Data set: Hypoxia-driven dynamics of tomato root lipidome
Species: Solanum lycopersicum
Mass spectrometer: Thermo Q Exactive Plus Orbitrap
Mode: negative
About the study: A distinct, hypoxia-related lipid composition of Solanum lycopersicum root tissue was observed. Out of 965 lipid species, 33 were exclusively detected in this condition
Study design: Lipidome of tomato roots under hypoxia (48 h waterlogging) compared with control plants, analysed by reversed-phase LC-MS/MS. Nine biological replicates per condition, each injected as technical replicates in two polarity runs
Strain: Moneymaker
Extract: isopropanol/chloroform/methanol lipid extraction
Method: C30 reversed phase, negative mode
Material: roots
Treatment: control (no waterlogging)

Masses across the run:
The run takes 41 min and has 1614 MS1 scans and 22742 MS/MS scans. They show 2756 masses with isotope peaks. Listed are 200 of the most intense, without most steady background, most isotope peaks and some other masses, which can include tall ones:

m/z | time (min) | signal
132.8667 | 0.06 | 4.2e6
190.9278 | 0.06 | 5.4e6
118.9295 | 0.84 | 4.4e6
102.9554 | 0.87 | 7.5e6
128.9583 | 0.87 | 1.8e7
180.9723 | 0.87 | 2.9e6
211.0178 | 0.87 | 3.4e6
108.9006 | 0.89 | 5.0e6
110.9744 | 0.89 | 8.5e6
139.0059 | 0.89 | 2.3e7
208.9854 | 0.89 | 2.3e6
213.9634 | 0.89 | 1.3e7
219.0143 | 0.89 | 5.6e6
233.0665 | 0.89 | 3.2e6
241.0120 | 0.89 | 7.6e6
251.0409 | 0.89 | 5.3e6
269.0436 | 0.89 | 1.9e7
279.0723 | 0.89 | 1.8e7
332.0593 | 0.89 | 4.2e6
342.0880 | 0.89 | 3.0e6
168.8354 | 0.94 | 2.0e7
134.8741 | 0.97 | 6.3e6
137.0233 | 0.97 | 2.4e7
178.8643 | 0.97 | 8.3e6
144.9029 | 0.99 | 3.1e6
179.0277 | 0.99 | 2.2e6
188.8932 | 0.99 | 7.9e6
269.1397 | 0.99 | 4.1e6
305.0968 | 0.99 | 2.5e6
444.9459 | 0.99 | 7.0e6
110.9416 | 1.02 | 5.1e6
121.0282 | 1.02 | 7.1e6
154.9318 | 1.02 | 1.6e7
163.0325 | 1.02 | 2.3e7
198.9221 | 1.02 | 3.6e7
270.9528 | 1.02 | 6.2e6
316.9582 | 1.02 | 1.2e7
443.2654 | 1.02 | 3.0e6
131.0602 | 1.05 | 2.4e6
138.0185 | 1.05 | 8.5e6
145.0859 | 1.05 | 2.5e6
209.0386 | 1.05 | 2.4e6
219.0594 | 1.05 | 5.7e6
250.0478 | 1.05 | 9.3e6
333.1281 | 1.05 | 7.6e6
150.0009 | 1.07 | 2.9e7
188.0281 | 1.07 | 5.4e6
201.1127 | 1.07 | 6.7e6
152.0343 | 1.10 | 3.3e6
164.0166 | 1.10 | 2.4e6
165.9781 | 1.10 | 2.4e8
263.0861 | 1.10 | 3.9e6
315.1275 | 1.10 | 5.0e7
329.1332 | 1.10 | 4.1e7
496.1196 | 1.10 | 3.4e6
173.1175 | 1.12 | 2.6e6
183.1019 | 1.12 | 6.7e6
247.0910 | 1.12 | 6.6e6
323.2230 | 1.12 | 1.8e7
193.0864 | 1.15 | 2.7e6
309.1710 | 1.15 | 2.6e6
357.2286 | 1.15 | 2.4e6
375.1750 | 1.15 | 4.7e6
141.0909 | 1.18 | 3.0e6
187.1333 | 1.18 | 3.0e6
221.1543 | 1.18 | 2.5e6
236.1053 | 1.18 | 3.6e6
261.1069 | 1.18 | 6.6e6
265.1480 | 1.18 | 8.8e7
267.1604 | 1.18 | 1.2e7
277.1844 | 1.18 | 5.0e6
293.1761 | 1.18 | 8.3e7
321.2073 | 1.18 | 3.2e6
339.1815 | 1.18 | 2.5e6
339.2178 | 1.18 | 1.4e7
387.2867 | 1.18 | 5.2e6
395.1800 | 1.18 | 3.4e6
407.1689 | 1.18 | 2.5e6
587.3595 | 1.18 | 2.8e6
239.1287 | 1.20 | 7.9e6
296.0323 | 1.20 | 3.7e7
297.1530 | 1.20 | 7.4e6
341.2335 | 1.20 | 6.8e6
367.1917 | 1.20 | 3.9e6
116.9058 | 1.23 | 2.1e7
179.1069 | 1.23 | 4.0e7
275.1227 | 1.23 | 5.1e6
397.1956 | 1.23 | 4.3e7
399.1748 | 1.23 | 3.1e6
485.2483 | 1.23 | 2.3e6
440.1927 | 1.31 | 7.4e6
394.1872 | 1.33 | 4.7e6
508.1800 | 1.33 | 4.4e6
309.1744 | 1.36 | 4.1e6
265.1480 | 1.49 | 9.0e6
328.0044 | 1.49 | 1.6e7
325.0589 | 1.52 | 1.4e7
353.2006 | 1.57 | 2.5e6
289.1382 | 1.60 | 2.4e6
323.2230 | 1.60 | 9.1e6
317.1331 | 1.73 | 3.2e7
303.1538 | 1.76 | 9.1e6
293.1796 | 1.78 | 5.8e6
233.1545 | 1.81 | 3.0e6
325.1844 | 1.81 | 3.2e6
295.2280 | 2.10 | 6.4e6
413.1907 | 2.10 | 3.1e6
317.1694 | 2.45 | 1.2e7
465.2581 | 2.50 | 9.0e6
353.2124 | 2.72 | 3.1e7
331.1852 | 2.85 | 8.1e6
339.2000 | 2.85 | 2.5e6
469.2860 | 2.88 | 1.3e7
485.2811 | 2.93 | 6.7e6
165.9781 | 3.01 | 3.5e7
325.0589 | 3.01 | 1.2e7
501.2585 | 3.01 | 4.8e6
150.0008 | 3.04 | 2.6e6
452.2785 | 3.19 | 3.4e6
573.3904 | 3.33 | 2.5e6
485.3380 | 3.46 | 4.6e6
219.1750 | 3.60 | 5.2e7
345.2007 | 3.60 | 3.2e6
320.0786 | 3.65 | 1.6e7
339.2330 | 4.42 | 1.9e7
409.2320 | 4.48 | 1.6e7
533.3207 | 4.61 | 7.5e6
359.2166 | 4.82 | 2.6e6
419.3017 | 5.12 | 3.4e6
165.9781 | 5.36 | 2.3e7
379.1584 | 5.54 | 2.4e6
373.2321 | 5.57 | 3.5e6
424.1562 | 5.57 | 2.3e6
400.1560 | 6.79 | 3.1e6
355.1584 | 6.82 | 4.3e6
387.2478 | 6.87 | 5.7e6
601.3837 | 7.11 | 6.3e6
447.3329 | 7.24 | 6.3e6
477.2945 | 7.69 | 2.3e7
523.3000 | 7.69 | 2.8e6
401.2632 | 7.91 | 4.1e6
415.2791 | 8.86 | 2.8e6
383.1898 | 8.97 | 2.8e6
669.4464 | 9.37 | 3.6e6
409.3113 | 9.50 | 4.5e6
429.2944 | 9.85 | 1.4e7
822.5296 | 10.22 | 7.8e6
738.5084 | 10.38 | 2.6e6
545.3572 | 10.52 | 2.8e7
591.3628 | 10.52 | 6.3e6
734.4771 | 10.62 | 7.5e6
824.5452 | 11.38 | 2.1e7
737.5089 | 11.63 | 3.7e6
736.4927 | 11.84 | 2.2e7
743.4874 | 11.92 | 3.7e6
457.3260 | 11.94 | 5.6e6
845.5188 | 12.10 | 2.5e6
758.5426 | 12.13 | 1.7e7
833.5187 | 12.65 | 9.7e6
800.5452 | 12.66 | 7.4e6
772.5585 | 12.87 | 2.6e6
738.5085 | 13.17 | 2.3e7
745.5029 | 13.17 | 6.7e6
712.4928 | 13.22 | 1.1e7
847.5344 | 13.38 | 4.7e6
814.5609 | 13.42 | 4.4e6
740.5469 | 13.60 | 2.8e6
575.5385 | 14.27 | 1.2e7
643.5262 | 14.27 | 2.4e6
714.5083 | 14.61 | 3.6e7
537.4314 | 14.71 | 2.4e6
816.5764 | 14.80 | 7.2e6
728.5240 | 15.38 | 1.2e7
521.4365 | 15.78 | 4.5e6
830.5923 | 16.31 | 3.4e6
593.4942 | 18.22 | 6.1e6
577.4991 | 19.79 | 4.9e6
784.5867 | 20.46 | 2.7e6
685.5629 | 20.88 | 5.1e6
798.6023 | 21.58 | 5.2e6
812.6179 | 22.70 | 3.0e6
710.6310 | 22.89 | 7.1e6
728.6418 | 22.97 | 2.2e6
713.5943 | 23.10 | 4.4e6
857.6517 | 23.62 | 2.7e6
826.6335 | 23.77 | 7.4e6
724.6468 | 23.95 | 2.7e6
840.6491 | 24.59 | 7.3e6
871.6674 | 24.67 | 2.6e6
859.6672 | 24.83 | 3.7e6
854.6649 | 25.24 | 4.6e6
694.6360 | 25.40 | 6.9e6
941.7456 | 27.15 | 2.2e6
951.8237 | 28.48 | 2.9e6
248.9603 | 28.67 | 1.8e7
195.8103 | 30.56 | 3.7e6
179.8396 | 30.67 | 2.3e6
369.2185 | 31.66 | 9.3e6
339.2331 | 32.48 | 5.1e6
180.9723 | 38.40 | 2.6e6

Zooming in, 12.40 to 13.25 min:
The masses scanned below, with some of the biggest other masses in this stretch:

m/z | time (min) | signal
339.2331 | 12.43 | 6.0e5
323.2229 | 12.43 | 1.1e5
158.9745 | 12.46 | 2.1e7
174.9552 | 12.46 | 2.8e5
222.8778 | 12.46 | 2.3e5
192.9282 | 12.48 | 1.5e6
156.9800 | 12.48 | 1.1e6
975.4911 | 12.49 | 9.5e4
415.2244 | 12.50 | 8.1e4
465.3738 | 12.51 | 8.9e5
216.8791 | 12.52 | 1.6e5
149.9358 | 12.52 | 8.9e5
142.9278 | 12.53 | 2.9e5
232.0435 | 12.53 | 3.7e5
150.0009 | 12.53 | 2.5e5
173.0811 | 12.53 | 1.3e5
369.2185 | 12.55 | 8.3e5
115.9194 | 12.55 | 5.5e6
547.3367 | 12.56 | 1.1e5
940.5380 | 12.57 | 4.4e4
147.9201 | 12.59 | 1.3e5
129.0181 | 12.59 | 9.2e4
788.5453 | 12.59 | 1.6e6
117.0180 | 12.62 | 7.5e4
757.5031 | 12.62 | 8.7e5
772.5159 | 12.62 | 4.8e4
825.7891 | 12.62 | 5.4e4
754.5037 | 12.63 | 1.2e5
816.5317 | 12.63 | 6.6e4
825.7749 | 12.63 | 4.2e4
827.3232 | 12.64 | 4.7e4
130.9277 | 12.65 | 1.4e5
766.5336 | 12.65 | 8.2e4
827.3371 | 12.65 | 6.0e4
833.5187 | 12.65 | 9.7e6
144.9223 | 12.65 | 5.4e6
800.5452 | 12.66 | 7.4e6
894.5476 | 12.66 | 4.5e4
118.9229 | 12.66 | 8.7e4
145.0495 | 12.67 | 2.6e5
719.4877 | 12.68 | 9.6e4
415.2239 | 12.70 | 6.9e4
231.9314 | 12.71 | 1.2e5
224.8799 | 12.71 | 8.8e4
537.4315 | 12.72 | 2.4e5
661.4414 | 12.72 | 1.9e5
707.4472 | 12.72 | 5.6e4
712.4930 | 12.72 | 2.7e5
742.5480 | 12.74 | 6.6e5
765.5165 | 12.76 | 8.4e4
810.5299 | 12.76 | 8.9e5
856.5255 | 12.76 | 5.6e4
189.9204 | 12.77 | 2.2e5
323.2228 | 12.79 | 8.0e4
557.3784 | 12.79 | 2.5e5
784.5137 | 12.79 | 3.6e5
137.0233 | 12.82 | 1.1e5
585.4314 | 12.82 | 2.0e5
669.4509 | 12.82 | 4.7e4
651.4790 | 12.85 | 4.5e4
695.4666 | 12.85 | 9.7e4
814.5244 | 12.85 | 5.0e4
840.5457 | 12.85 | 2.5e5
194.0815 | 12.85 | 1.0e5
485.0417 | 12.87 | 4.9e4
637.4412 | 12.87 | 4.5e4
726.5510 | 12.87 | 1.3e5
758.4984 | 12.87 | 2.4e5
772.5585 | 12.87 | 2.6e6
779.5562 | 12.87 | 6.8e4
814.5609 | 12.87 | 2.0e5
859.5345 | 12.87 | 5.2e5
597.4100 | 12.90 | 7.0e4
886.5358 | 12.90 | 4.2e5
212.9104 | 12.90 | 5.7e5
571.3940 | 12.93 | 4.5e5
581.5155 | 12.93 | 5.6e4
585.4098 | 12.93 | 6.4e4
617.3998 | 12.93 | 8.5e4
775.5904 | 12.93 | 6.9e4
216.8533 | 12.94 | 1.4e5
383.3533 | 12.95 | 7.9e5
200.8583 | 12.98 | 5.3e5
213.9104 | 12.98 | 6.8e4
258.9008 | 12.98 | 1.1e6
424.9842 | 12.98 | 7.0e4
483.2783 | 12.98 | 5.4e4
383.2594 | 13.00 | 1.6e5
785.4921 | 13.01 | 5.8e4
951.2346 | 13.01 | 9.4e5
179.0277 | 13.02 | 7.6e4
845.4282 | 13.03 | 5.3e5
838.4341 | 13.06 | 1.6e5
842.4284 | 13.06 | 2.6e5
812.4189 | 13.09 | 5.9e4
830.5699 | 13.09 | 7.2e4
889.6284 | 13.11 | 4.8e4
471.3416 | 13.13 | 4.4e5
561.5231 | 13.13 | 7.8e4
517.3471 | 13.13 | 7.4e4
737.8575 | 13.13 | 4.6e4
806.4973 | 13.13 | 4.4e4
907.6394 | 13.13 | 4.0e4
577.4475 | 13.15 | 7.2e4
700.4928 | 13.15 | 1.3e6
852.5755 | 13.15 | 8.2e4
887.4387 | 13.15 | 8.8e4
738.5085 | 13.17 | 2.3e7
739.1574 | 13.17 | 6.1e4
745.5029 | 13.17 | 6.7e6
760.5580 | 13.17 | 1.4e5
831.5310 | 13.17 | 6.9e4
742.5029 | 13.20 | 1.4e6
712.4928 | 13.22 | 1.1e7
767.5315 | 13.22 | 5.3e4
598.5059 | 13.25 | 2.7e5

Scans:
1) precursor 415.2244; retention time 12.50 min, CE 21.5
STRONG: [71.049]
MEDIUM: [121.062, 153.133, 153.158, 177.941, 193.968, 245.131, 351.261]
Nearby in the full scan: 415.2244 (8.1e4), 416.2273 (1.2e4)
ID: Ion formula probably C23H31N2O5-. Another ion of the same compound would help confirm this.

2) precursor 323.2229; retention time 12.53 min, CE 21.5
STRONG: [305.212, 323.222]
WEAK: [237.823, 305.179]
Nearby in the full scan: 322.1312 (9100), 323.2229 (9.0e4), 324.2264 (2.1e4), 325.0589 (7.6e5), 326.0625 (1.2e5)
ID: Likely formula C19H32O4 ([M-H]-, ion C19H31O4-).
Peak formulas, by exact mass:
  305.212: C19H29O3-
  323.222: precursor

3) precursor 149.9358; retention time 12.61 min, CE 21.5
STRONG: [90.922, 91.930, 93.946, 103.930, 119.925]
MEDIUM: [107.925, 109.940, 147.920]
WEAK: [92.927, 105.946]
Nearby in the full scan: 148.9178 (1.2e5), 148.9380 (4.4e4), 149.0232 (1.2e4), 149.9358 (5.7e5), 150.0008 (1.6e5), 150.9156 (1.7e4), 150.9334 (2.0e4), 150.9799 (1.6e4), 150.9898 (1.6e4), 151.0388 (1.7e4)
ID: Likely inorganic or metal-containing ion.

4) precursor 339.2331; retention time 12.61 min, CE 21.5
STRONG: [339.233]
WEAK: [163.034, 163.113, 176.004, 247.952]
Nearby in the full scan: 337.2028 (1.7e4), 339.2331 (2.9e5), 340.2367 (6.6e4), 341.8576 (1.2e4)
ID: Likely formula C23H32O2 ([M-H]-, ion C23H31O2-).

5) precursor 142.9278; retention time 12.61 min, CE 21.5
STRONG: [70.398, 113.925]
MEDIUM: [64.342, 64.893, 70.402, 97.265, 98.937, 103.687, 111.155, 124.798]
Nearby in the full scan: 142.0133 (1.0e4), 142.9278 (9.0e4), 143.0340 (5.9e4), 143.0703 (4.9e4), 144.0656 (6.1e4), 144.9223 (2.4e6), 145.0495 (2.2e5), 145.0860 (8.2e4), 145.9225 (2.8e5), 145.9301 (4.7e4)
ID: Likely inorganic or metal-containing ion. This scan alone may not settle the call. The spectrum may be mixed.

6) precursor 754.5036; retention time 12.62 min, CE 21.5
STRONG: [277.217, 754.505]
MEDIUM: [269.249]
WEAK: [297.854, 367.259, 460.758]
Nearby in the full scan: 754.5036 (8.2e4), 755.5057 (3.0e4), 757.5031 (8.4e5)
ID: Likely formula C41H74NO9P ([M-H]-, ion C41H73NO9P-). Likely class: Glycerophospholipids.
Peak formulas, by exact mass:
  269.249: C17H33O2-
  277.217: C18H29O2-
  754.505: precursor

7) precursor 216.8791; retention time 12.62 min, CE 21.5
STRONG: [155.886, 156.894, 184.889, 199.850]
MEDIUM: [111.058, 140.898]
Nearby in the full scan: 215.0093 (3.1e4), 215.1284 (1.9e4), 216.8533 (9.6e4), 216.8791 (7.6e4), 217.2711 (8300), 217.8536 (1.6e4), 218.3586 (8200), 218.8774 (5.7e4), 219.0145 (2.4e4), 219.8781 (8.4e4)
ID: Likely inorganic or metal-containing ion. The spectrum may be mixed.

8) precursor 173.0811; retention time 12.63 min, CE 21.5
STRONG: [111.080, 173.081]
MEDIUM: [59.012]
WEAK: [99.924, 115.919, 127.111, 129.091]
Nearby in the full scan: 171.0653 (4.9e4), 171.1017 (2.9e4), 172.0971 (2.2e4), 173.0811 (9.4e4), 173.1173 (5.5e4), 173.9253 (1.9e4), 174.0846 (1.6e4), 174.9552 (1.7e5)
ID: Likely inorganic or metal-containing ion. This scan alone may not settle the call.

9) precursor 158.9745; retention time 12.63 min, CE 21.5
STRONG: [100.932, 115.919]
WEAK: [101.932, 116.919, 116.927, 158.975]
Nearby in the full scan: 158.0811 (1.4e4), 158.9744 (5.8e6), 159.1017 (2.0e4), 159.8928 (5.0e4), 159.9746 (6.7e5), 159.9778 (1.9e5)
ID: Likely inorganic or metal-containing ion.

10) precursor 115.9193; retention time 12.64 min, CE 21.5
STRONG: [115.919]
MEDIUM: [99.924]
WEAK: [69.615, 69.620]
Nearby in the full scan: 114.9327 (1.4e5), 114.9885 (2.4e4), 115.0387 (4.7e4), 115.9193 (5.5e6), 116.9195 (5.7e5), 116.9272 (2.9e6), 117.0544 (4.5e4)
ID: Likely inorganic or metal-containing ion. This scan alone may not settle the call.

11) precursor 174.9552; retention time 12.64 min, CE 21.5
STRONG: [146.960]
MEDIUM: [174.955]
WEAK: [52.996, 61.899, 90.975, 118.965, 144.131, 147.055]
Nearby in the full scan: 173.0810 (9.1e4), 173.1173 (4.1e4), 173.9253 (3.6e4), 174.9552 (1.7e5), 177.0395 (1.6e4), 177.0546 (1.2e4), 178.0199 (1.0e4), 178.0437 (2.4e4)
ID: Likely inorganic or metal-containing ion. This scan alone may not settle the call.

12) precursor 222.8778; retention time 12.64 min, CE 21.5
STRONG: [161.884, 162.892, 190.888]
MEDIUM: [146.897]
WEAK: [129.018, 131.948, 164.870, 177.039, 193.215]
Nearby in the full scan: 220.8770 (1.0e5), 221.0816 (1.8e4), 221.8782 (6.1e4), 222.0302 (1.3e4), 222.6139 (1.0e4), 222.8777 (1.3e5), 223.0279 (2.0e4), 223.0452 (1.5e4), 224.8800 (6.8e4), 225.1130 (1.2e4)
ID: Likely inorganic or metal-containing ion.

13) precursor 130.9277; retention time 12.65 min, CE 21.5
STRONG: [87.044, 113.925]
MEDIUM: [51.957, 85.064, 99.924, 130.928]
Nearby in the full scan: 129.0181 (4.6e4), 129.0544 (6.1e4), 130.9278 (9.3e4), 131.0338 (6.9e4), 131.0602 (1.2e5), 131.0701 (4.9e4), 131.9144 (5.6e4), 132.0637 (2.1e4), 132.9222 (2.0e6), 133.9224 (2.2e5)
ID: Likely inorganic or metal-containing ion. The spectrum may be mixed.

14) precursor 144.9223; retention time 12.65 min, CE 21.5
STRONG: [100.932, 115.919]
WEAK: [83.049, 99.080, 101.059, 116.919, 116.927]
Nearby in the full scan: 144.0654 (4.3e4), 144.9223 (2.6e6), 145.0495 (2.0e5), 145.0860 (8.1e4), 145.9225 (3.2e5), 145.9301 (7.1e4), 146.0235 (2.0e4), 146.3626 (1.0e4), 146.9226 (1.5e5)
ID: Likely inorganic or metal-containing ion.

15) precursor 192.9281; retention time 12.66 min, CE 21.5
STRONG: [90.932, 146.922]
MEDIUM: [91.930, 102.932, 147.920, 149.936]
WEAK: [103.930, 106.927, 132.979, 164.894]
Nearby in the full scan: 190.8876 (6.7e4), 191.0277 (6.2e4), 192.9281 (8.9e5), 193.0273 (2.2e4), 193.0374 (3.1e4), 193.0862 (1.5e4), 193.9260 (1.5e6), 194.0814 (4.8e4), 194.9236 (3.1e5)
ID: Likely inorganic or metal-containing ion.

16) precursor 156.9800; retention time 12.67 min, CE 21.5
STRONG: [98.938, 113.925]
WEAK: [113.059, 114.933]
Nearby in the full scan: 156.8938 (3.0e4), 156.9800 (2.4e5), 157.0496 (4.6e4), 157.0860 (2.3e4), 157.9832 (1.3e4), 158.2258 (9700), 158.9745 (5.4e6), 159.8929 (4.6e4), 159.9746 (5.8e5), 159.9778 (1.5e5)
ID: Likely inorganic or metal-containing ion.

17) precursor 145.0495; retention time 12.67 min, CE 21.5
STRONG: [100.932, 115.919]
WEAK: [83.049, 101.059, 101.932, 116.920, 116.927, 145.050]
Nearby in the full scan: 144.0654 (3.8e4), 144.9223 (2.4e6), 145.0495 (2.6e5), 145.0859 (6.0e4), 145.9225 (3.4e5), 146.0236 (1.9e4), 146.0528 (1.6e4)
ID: Likely inorganic or metal-containing ion. The spectrum may be mixed.

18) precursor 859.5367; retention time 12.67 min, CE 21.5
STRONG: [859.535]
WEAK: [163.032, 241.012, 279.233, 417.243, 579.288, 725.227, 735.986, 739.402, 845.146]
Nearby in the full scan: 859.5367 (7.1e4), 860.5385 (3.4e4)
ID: Likely the lipid PI 36:3 (C45H81O13P, [M-H]-).
Peak formulas, by exact mass:
  241.012: C6H10O8P-
  279.233: C18H31O2-
  417.243: C28H33O3-
  859.535: precursor

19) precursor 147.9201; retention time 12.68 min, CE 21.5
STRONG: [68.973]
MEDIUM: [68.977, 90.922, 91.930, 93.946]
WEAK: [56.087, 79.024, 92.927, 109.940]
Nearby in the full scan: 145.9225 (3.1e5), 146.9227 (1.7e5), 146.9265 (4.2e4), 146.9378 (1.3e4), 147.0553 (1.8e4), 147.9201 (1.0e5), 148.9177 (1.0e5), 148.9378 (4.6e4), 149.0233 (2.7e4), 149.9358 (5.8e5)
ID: Likely inorganic or metal-containing ion.

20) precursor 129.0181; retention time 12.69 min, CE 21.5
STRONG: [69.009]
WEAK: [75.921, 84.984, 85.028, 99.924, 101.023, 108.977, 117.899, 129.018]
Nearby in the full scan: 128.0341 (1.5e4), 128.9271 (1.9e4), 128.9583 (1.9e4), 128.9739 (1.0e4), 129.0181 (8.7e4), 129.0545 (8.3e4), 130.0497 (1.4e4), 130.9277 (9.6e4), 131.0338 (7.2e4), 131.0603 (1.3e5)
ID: Likely inorganic or metal-containing ion. This scan alone may not settle the call. The spectrum may be mixed.

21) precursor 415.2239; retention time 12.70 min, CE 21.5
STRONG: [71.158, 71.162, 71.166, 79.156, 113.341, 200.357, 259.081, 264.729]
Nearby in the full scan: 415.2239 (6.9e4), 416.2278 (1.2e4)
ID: Ion formula probably C23H31N2O5-. Another ion of the same compound would help confirm this. Some main peaks are unassigned, so the spectrum may be mixed.

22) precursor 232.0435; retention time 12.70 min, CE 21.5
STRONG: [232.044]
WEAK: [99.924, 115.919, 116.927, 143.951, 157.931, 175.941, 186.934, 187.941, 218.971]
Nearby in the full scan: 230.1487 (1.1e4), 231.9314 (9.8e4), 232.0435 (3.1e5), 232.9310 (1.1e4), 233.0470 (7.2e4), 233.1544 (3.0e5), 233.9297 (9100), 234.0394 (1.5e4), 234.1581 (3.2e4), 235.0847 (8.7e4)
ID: Likely inorganic or metal-containing ion.

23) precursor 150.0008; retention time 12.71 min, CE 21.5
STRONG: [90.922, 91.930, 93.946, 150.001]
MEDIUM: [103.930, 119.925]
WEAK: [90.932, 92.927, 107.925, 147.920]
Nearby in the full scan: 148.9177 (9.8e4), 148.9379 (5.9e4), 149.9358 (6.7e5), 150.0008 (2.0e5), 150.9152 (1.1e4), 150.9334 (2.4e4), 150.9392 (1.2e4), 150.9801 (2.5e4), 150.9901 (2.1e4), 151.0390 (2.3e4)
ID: Likely inorganic or metal-containing ion. The spectrum may be mixed.

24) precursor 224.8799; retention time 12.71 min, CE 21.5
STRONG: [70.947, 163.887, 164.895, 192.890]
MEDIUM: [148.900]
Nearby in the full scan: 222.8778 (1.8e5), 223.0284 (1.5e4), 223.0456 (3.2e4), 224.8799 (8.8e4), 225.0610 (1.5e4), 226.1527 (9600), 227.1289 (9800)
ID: Likely inorganic or metal-containing ion.

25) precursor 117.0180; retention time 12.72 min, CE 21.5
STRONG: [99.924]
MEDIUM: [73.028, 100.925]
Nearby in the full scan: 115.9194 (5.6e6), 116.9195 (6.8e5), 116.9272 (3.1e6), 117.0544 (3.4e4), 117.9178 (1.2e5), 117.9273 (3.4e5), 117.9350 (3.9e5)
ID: Likely inorganic or metal-containing ion. The spectrum may be mixed.

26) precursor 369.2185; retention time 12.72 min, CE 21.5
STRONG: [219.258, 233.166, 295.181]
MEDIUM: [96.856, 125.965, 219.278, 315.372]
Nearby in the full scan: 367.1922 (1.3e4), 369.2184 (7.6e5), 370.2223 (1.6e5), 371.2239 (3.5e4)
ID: Ion formula probably C22H29N2O3-. This scan alone may not settle the call.
Peak formulas, by exact mass:
  233.166: C14H21N2O-
  295.181: C19H23N2O-

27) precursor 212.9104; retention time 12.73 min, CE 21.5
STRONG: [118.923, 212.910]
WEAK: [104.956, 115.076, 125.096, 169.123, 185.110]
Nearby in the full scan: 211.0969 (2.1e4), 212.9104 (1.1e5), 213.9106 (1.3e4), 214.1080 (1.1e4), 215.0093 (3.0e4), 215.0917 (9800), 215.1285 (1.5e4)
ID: Likely inorganic or metal-containing ion. This scan alone may not settle the call.

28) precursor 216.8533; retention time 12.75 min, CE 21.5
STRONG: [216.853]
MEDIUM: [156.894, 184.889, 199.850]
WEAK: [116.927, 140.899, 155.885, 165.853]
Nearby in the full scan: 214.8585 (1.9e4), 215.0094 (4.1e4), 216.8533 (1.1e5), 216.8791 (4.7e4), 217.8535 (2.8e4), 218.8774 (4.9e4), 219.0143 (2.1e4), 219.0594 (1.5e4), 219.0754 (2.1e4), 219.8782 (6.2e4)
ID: Likely inorganic or metal-containing ion.

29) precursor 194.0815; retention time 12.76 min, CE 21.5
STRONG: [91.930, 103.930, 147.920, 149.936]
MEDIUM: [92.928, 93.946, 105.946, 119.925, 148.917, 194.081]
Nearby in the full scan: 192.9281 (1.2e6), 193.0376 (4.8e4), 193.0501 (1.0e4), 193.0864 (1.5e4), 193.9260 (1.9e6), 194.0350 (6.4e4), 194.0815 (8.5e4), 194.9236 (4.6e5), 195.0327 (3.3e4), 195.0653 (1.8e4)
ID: Likely inorganic or metal-containing ion. The spectrum may be mixed.

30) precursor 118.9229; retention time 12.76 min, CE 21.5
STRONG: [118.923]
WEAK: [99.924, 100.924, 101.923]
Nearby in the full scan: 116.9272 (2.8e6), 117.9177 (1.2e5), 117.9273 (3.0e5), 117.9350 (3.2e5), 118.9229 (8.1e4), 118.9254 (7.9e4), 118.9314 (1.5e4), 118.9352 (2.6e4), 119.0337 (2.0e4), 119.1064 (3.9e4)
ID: Likely inorganic or metal-containing ion. The spectrum may be mixed.

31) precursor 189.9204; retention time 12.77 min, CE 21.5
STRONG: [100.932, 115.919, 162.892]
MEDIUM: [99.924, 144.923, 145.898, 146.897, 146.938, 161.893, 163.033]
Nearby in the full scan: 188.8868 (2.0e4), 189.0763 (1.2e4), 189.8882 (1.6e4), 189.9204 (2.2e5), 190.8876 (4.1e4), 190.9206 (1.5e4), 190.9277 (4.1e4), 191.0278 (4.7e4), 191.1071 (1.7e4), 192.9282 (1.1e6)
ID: Likely inorganic or metal-containing ion.

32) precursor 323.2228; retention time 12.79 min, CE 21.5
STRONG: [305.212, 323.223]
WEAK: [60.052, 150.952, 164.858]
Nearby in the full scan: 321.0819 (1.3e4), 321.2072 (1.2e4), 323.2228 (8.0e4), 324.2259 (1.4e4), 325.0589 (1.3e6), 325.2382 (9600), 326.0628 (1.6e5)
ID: Likely formula C19H32O4 ([M-H]-, ion C19H31O4-).
Peak formulas, by exact mass:
  305.212: C19H29O3-
  323.223: precursor

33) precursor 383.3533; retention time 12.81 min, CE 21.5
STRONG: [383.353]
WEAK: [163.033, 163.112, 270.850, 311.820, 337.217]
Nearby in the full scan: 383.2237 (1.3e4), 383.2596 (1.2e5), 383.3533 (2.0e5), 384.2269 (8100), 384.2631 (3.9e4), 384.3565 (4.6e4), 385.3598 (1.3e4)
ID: Ion formula probably C24H47O3-. This scan alone may not settle the call.

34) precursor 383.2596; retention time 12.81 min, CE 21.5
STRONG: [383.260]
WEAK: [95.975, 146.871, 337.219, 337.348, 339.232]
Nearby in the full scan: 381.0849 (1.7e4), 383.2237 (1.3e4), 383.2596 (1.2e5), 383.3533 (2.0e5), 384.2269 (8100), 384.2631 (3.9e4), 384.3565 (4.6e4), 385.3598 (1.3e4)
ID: Ion formula probably C25H35O3-. This scan alone may not settle the call. The spectrum may be mixed.

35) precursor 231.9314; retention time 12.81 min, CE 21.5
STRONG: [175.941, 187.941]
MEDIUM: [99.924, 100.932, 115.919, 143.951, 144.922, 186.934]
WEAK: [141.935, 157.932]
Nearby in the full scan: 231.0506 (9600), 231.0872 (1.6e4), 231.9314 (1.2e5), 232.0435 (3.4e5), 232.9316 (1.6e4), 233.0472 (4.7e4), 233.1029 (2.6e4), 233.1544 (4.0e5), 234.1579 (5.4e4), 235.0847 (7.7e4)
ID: Likely inorganic or metal-containing ion. The spectrum may be mixed.

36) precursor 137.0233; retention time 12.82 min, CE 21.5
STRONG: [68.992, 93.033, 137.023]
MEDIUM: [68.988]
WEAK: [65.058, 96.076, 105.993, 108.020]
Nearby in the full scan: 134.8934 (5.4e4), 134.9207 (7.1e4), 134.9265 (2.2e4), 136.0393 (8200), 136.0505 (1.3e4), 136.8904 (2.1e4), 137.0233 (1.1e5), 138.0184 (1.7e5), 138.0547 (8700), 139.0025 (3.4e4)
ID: Losses from the precursor: CO2 to 93.033.

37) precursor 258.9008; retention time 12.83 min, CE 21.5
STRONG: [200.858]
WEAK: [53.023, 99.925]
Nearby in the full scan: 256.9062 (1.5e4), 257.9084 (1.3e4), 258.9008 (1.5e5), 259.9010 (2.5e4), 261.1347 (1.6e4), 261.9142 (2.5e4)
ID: Likely inorganic or metal-containing ion. This scan alone may not settle the call.

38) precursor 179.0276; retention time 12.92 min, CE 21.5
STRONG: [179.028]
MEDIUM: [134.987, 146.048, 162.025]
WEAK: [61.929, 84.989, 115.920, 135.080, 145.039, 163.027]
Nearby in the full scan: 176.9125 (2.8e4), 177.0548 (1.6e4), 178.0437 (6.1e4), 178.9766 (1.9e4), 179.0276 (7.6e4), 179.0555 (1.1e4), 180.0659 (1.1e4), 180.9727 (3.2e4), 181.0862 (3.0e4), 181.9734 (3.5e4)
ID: Losses from the precursor: H2S to 145.039.

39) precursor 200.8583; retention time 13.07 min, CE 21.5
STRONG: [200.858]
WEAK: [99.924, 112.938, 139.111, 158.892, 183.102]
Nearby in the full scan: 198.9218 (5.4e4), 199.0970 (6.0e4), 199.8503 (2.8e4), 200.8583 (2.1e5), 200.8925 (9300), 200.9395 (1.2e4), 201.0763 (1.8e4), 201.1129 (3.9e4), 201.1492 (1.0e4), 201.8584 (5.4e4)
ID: Likely inorganic or metal-containing ion.

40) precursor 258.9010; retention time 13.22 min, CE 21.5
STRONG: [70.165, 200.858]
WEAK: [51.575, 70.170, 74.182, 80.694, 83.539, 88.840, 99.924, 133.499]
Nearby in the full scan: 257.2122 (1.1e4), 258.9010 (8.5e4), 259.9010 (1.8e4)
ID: Likely inorganic or metal-containing ion. This scan alone may not settle the call.

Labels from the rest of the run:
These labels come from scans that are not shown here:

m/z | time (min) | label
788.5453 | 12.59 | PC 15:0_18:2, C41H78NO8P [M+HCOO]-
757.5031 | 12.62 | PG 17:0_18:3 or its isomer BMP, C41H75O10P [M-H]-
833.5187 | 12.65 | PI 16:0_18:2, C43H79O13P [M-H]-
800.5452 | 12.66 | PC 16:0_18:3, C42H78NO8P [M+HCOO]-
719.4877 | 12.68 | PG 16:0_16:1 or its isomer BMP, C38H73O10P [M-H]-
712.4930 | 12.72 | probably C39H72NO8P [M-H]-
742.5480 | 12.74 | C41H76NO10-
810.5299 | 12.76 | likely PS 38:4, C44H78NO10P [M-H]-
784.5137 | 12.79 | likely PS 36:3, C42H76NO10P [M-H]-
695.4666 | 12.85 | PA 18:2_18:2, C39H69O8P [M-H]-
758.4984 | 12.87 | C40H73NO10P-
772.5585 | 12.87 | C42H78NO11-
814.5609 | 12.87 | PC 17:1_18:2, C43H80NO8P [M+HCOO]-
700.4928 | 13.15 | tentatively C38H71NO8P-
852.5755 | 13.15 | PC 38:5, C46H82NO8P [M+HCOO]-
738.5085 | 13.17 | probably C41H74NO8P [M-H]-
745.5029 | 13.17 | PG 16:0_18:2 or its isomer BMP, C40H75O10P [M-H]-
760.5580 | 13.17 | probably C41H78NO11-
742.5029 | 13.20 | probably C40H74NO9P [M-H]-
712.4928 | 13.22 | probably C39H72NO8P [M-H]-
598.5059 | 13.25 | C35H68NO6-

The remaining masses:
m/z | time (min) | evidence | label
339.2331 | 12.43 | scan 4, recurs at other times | probably C23H32O2 [M-H]- (perhaps background, or a peak's tail)
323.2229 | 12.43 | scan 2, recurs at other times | probably C19H32O4 [M-H]- (perhaps background, or a peak's tail)
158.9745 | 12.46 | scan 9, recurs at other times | probably an inorganic or metal-containing ion (perhaps background, or a peak's tail)
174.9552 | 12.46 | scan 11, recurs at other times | probably an inorganic or metal-containing ion (perhaps background, or a peak's tail)
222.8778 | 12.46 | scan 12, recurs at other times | probably an inorganic or metal-containing ion (perhaps background, or a peak's tail)
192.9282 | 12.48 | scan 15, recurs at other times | probably an inorganic or metal-containing ion (perhaps background, or a peak's tail)
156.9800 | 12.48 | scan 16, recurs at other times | probably an inorganic or metal-containing ion (perhaps background, or a peak's tail)
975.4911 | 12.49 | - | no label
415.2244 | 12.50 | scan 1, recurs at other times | tentatively C23H31N2O5- (perhaps background, or a peak's tail)
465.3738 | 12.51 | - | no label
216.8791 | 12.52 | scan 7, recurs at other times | probably an inorganic or metal-containing ion (perhaps background, or a peak's tail)
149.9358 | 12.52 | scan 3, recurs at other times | probably an inorganic or metal-containing ion (perhaps background, or a peak's tail)
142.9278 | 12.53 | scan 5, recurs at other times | probably an inorganic or metal-containing ion (perhaps background, or a peak's tail)
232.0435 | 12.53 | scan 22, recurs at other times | probably an inorganic or metal-containing ion (perhaps background, or a peak's tail)
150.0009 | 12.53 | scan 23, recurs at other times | probably an inorganic or metal-containing ion (perhaps background, or a peak's tail)
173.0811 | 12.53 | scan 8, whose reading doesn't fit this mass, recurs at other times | no label (perhaps background, or a peak's tail)
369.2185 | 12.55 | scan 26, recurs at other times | tentatively C22H29N2O3- (perhaps background, or a peak's tail)
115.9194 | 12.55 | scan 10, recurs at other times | probably an inorganic or metal-containing ion (perhaps background, or a peak's tail)
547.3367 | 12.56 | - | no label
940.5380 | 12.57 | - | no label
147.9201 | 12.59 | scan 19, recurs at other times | probably an inorganic or metal-containing ion (perhaps background, or a peak's tail)
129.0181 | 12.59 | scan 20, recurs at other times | probably an inorganic or metal-containing ion (perhaps background, or a peak's tail)
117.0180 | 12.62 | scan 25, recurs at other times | probably an inorganic or metal-containing ion (perhaps background, or a peak's tail)
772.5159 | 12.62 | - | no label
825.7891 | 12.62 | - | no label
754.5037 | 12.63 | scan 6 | probably C41H74NO9P [M-H]-
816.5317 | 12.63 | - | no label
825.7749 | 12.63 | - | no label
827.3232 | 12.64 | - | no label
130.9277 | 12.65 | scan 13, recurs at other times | probably an inorganic or metal-containing ion (perhaps background, or a peak's tail)
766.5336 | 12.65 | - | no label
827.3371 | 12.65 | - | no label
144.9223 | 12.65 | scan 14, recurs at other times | probably an inorganic or metal-containing ion (perhaps background, or a peak's tail)
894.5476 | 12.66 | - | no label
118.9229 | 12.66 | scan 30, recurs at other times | probably an inorganic or metal-containing ion (perhaps background, or a peak's tail)
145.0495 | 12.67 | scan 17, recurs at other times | probably an inorganic or metal-containing ion (perhaps background, or a peak's tail)
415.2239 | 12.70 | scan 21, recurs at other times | tentatively C23H31N2O5- (the spectrum may be mixed) (perhaps background, or a peak's tail)
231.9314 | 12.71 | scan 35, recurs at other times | probably an inorganic or metal-containing ion (perhaps background, or a peak's tail)
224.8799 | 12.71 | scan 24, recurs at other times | probably an inorganic or metal-containing ion (perhaps background, or a peak's tail)
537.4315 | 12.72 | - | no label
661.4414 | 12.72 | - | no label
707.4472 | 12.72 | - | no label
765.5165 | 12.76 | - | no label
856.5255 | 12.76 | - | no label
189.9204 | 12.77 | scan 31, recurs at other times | probably an inorganic or metal-containing ion (perhaps background, or a peak's tail)
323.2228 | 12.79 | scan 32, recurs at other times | probably C19H32O4 [M-H]- (perhaps background, or a peak's tail)
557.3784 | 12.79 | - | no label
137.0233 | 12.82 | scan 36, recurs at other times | no label (perhaps background, or a peak's tail)
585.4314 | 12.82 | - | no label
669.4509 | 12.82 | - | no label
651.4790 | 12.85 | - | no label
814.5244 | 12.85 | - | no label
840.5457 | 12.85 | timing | probably [M+HCOO+HCOONa]- of the molecule that gives 772.5585 (C41H77NO9)
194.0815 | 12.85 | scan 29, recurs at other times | probably an inorganic or metal-containing ion (perhaps background, or a peak's tail)
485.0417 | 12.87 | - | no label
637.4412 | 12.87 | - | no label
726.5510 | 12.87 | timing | probably [M-H]- of the molecule that gives 772.5585 (C41H77NO9)
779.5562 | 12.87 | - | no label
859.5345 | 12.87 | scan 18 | likely PI 36:3, C45H81O13P [M-H]-
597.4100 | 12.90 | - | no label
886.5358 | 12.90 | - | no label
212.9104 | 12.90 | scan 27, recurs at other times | probably an inorganic or metal-containing ion (perhaps background, or a peak's tail)
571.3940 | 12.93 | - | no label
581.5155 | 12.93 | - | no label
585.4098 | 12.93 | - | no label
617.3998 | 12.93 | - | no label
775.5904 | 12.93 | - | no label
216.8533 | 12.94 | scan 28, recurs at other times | probably an inorganic or metal-containing ion (perhaps background, or a peak's tail)
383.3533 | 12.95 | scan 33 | tentatively C24H47O3-
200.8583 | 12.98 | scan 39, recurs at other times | probably an inorganic or metal-containing ion (perhaps background, or a peak's tail)
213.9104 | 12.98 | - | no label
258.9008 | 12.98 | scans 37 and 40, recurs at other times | probably an inorganic or metal-containing ion (perhaps background, or a peak's tail)
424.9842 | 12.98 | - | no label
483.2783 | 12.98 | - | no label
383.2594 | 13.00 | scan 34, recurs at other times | tentatively C25H35O3- (the spectrum may be mixed) (perhaps background, or a peak's tail)
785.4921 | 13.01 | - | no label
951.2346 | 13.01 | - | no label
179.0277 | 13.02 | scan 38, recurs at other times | no label (perhaps background, or a peak's tail)
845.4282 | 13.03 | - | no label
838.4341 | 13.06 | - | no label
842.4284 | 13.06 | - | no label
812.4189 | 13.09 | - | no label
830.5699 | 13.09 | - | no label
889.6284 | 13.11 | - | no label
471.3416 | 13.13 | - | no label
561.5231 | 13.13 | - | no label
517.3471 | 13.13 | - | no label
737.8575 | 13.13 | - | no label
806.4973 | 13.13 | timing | probably [M-H+HCOONa]- of the molecule that gives 738.5085 (C41H74NO8P)
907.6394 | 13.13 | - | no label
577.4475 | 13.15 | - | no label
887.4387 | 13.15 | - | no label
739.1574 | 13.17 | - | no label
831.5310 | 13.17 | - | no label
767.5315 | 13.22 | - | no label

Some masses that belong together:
- At 12.87 min, 3 masses probably come from one molecule, C41H77NO9: 772.5585 [M+HCOO]-, 726.5510 [M-H]- and 840.5457 [M+HCOO+HCOONa]-.
- At 13.17 min, 2 masses probably come from one molecule, C41H74NO8P: 738.5085 [M-H]- and 806.4973 [M-H+HCOONa]-.